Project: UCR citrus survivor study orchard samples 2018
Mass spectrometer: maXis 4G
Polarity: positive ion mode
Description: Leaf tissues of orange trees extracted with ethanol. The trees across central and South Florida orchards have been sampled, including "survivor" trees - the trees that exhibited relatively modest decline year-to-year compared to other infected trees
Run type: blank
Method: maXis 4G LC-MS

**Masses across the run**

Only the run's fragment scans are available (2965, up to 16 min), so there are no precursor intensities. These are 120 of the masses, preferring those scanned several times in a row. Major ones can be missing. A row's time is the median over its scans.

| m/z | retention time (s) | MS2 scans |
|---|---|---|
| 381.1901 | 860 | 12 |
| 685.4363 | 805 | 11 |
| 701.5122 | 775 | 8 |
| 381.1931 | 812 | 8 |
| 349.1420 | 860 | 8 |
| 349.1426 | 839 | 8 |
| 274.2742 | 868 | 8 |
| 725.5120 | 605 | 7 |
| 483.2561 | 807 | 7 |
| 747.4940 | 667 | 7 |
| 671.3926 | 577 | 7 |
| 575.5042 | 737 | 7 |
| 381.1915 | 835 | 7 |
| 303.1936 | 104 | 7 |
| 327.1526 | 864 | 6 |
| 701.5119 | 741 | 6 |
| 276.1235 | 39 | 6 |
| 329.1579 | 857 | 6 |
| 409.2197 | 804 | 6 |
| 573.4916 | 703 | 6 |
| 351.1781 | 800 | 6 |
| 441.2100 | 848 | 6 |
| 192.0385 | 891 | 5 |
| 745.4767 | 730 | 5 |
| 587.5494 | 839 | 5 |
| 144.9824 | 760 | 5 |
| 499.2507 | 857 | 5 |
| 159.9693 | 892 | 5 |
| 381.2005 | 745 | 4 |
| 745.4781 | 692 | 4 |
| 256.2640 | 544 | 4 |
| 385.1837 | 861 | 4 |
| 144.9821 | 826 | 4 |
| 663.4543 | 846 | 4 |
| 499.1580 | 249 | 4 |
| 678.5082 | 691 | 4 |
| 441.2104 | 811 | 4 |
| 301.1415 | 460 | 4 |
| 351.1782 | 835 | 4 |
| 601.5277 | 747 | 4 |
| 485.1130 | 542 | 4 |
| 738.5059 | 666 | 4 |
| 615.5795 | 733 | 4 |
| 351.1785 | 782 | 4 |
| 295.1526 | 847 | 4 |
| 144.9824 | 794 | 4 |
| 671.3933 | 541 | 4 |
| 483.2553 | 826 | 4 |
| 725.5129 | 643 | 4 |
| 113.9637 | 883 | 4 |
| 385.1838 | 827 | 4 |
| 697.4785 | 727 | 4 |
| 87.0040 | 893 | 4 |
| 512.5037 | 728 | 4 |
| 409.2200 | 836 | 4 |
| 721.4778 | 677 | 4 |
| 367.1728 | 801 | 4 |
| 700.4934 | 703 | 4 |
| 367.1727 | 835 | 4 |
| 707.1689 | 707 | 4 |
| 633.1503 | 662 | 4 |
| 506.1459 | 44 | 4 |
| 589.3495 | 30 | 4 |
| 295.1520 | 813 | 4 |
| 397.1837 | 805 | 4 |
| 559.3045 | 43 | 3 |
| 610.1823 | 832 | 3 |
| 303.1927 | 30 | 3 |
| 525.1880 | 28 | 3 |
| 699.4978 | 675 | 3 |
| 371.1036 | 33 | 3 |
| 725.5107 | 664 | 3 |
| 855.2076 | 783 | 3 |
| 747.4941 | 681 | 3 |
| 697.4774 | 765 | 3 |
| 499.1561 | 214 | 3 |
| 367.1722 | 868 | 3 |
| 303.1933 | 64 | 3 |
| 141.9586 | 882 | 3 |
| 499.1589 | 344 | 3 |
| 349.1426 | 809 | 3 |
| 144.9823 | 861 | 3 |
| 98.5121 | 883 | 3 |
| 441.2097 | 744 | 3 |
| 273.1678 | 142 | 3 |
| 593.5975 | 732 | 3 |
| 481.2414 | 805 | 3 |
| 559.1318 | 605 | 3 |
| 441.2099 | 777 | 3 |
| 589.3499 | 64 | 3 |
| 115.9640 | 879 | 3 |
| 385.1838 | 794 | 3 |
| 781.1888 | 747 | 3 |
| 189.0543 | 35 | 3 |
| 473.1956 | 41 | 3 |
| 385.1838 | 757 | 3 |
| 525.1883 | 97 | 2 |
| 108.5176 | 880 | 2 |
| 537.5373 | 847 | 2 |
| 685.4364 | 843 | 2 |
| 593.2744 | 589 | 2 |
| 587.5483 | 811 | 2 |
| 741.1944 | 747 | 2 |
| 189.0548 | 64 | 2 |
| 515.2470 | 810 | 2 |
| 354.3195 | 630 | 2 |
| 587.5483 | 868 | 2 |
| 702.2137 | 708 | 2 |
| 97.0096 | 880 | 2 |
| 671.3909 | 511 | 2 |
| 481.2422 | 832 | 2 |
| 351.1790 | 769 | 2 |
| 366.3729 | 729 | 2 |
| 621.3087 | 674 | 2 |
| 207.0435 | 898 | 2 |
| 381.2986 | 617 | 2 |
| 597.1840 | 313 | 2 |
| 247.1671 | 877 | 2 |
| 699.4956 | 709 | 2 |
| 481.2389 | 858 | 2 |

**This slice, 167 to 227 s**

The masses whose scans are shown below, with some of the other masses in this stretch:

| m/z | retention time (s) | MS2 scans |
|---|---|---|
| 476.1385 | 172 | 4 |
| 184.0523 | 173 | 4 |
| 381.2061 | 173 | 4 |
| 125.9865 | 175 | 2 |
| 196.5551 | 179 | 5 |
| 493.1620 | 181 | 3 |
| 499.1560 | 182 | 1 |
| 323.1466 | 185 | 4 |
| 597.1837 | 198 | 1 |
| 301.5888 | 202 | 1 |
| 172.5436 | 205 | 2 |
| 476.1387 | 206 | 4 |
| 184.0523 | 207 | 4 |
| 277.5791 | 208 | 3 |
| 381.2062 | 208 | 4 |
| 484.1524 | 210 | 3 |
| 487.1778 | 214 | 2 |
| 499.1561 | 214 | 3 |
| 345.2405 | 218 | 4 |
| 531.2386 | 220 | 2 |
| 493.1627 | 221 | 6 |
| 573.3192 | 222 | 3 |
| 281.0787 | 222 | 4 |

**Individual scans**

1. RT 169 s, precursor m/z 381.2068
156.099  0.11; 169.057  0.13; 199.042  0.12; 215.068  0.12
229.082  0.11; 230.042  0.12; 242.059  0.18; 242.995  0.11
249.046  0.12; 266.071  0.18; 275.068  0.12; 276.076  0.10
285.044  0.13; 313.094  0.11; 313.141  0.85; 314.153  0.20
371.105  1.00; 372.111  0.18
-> Best ion formula, uncertain: C24H29O4+. Possibly formed in the source. Much of the strong signal is not assigned to this ion.

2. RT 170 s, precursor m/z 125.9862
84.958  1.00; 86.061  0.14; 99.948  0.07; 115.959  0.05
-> Reads as inorganic or metal-containing ion. Confidence 0.65.

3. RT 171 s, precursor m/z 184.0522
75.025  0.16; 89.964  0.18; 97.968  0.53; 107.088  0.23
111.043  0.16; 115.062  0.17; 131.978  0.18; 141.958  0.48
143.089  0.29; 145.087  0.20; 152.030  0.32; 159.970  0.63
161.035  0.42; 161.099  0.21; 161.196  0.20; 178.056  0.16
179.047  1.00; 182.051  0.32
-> No formula scored well. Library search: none.

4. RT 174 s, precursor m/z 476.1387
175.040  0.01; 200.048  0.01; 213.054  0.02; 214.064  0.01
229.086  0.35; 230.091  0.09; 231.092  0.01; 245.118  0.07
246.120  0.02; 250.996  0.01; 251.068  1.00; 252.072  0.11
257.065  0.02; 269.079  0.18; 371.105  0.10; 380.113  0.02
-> No formula scored well. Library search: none.

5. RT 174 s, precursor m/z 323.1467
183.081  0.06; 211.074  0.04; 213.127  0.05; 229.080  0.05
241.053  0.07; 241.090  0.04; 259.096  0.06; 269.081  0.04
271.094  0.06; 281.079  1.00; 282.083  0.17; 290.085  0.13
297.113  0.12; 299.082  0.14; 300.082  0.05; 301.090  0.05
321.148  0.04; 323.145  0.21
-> Best ion formula, uncertain: C15H24NaO6+. This spectrum alone may not be enough to confirm it. Much of the strong signal is not assigned to this ion.

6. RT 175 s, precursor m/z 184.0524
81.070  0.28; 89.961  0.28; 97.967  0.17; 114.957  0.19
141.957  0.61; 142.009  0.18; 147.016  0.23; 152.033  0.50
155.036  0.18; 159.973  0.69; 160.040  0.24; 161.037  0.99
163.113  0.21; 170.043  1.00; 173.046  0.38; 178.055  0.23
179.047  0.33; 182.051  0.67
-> Low-mass fragments fit 81.070 C6H9+. No formula scored well. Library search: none.

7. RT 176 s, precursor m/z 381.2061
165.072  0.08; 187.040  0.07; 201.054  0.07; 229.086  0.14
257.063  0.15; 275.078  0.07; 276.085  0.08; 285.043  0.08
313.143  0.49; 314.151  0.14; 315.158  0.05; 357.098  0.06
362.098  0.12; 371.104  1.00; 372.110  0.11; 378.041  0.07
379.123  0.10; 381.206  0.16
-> Best ion formula, uncertain: C24H29O4+. This spectrum alone may not be enough to confirm it. Much of the strong signal is not assigned to this ion.

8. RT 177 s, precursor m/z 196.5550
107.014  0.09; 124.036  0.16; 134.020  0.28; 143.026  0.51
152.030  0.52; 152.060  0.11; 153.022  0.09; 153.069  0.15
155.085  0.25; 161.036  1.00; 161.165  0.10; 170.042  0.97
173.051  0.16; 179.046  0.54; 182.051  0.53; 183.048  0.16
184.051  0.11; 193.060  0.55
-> No formula scored well. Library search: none.

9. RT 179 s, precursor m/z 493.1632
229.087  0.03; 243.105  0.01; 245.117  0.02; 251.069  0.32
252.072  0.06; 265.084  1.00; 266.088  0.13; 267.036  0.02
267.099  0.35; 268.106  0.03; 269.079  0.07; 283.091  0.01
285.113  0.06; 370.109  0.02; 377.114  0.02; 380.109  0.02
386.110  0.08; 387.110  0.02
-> Likely formula C29H26O6 ([M+Na]+, ion C29H26NaO6+). Confidence 0.80. Likely class: Coumarins and derivatives.
Peak formulas, by exact mass: 267.099 = C15H16NaO3+; 251.069 = C16H11O3+

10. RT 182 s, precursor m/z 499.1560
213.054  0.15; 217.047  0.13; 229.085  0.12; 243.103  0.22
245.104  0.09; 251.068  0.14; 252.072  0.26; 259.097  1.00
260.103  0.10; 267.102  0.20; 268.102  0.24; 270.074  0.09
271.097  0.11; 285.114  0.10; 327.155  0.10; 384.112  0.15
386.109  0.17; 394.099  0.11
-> Best ion formula, uncertain: C24H28NaO10+. A better scan would help confirm this. Confidence 0.79.
Peak formulas, by exact mass: 327.155 = C18H24NaO4+; 271.097 = C16H15O4+; 267.102 = C17H15O3+; 259.097 = C15H15O4+; 251.068 = C14H12NaO3+; 229.085 = C14H13O3+; 217.047 = C10H10NaO4+; 213.054 = C13H9O3+

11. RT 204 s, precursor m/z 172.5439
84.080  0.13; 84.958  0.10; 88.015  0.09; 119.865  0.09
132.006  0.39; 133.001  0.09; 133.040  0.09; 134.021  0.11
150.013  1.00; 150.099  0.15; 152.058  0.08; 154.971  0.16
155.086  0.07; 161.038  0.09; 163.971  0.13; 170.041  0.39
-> No formula scored well. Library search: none.

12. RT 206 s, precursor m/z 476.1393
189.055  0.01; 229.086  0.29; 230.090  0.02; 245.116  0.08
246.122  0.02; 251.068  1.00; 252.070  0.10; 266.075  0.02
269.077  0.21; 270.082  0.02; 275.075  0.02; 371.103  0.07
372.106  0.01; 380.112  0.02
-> No formula scored well. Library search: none.

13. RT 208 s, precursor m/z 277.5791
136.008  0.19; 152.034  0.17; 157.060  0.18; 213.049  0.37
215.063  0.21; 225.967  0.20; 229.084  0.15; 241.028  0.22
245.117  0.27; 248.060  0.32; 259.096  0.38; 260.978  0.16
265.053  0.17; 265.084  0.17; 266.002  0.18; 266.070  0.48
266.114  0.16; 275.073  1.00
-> No formula scored well. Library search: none.

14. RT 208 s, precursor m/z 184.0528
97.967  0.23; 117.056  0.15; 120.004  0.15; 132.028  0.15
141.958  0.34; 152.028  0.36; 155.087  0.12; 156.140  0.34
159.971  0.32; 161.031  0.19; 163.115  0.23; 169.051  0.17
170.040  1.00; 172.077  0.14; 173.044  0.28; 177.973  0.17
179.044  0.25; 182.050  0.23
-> No formula scored well. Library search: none.

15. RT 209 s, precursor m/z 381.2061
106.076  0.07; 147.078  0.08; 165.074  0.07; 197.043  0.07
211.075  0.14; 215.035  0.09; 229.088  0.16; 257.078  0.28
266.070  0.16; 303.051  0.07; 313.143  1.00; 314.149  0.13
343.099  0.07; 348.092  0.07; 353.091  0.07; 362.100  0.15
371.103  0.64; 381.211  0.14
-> Best ion formula, uncertain: C24H29O4+.

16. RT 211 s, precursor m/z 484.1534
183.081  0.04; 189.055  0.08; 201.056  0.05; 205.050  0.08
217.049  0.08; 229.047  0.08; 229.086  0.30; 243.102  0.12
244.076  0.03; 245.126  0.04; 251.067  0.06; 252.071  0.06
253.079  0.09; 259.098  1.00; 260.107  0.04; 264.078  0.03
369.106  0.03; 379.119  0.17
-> Candidate ion formulas, none certain: C24H26N3O6S+ 0.15. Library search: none.

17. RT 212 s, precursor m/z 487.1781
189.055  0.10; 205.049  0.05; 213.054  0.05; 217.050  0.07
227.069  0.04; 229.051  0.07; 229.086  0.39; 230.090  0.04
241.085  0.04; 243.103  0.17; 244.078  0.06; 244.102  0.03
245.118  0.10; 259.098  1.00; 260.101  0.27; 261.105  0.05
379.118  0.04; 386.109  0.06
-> Best ion formula, uncertain: C22H31O12+. A better scan would help confirm this.

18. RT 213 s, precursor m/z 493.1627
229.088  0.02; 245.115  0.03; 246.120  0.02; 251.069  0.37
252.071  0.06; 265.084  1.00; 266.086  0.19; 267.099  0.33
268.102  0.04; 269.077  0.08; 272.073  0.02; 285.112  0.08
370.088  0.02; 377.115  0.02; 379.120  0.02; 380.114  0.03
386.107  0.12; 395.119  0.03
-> Likely formula C29H26O6 ([M+Na]+, ion C29H26NaO6+). Confidence 0.79. Likely class: Coumarins and derivatives.
Peak formulas, by exact mass: 285.112 = C17H17O4+; 269.077 = C14H14NaO4+; 267.099 = C15H16NaO3+; 265.084 = C15H14NaO3+; 251.069 = C16H11O3+

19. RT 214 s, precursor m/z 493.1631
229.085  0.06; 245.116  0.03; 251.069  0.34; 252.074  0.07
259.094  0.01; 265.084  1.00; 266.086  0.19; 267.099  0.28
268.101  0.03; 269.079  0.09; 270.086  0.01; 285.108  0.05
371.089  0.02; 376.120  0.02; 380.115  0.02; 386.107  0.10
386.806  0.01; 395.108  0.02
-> Likely formula C29H26O6 ([M+Na]+, ion C29H26NaO6+). Confidence 0.80. Likely class: Coumarins and derivatives.
Peak formulas, by exact mass: 285.108 = C15H18NaO4+; 269.079 = C14H14NaO4+; 267.099 = C15H16NaO3+; 229.085 = C14H13O3+

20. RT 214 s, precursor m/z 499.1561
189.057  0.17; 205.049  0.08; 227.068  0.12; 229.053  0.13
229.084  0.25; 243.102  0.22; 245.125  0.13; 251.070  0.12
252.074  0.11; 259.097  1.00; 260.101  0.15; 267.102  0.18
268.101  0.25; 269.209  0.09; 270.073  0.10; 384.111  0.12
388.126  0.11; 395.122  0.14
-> Candidate ion formulas, none certain: C22H31N2O7S2+ 0.09. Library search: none.

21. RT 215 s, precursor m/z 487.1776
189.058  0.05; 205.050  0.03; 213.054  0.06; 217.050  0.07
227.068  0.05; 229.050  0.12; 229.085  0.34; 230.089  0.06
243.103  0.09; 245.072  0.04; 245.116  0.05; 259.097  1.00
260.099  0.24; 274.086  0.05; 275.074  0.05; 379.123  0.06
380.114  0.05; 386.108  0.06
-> Best ion formula, uncertain: C29H27O7+. This spectrum alone may not be enough to confirm it. Confidence 0.57.
Peak formulas, by exact mass: 259.097 = C15H15O4+; 245.116 = C15H17O3+; 229.085 = C14H13O3+; 229.050 = C13H9O4+; 217.050 = C12H9O4+; 213.054 = C13H9O3+

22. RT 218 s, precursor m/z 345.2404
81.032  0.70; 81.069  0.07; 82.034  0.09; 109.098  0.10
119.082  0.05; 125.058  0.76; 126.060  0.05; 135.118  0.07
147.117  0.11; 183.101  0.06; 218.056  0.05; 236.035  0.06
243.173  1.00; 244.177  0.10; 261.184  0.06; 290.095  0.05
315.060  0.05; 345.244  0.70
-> Low-mass fragments fit 147.117 C11H15+, 81.069 C6H9+. Candidate ion formulas, none certain: C20H34NaO3+ 0.36. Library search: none.

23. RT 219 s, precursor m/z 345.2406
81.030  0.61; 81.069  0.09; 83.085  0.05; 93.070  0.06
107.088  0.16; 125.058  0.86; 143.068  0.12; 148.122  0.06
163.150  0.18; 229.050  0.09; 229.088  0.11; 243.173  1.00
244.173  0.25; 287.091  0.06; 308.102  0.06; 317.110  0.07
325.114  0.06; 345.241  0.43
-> Likely formula C20H34O3 ([M+Na]+, ion C20H34NaO3+). Confidence 0.81.
Peak formulas, by exact mass: 345.241 = precursor; 243.173 = C17H23O+; 143.068 = C5H12NaO3+; 125.058 = C5H10NaO2+; 93.070 = C7H9+; 83.085 = C6H11+; 81.069 = C6H9+; 81.030 = C3H6NaO+
Possible structures for C20H34O3 [M+Na]+ (probability): CC(C)CC(=O)OC1CC2(C)OC(C)(C)C1CC1C(C)CCC12 0.11; CC1=CCC2(C)CCC(O)(C(C)C)C2C(OC(=O)CC(C)C)C1 0.05; CCC(C)C(=O)OC(C)(C)C12CC3CC(C1)C(C(C)(C)O)(C3)C2 0.04; other 0.80

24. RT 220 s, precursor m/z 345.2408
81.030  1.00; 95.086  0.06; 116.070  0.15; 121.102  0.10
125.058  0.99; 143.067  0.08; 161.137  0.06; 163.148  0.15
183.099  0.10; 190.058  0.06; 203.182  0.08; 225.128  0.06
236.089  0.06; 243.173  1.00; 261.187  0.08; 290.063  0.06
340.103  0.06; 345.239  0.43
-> Best ion formula, uncertain: C20H34NaO3+. A better scan would help confirm this. Confidence 0.77.
Peak formulas, by exact mass: 345.239 = precursor; 183.099 = C8H16NaO3+; 163.148 = C12H19+; 143.067 = C5H12NaO3+; 121.102 = C9H13+; 95.086 = C7H11+; 81.030 = C3H6NaO+

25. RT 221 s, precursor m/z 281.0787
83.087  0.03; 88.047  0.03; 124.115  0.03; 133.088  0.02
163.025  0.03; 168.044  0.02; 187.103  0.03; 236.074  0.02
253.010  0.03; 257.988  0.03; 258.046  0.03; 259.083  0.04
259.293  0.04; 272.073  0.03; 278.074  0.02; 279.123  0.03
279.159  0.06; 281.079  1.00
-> Best ion formula, uncertain: C15H14NaO4+. A better scan would help confirm this.

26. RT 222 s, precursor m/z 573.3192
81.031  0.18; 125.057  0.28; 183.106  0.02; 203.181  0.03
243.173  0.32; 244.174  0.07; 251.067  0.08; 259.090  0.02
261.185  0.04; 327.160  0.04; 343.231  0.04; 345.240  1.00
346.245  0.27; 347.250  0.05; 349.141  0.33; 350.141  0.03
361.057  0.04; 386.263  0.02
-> Best ion formula, uncertain: C34H46NaO6+. Confidence 0.57.
Peak formulas, by exact mass: 349.141 = C20H22NaO4+; 345.240 = C20H34NaO3+; 327.160 = C20H23O4+; 261.185 = C17H25O2+; 251.067 = C14H12NaO3+; 125.057 = C5H10NaO2+; 81.031 = C3H6NaO+

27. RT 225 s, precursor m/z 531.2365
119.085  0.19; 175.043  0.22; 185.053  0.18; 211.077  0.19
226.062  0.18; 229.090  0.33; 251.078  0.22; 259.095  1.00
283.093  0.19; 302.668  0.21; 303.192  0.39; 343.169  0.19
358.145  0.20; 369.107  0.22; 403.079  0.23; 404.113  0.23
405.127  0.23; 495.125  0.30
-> Low-mass fragments fit 119.085 C9H11+. No formula scored well. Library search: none.

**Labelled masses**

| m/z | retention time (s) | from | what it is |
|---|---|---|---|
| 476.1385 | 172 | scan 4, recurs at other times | unlabelled (perhaps background, or a peak's tail) |
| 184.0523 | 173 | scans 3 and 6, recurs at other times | unlabelled (perhaps background, or a peak's tail) |
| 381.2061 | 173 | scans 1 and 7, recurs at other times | tentatively C24H29O4+ (the spectrum may be mixed) (perhaps background, or a peak's tail) |
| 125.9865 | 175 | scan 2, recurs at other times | probably an inorganic or metal-containing ion (perhaps background, or a peak's tail) |
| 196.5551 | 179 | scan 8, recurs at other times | unlabelled (perhaps background, or a peak's tail) |
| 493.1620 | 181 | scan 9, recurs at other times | probably C29H26O6 [M+Na]+ (perhaps background, or a peak's tail) |
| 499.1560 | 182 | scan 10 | tentatively C24H28NaO10+ |
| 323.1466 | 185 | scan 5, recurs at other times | tentatively C15H24NaO6+ (the spectrum may be mixed) (perhaps background, or a peak's tail) |
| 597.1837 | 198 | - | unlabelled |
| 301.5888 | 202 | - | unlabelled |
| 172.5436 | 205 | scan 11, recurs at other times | unlabelled (perhaps background, or a peak's tail) |
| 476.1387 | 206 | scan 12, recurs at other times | unlabelled (perhaps background, or a peak's tail) |
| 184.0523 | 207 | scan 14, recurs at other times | unlabelled (perhaps background, or a peak's tail) |
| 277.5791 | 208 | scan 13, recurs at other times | unlabelled (perhaps background, or a peak's tail) |
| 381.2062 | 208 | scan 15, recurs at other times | tentatively C24H29O4+ (perhaps background, or a peak's tail) |
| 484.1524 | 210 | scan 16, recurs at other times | unlabelled (perhaps background, or a peak's tail) |
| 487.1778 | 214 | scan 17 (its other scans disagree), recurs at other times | tentatively C22H31O12+ (perhaps background, or a peak's tail) |
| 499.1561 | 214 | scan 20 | unlabelled |
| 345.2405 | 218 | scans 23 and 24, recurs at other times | probably C20H34O3 [M+Na]+ (perhaps background, or a peak's tail) |
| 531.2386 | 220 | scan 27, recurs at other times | unlabelled (perhaps background, or a peak's tail) |
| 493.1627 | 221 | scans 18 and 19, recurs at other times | probably C29H26O6 [M+Na]+ (perhaps background, or a peak's tail) |
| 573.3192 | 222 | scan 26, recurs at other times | tentatively C34H46NaO6+ (perhaps background, or a peak's tail) |
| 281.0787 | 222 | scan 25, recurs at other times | tentatively C15H14NaO4+ (perhaps background, or a peak's tail) |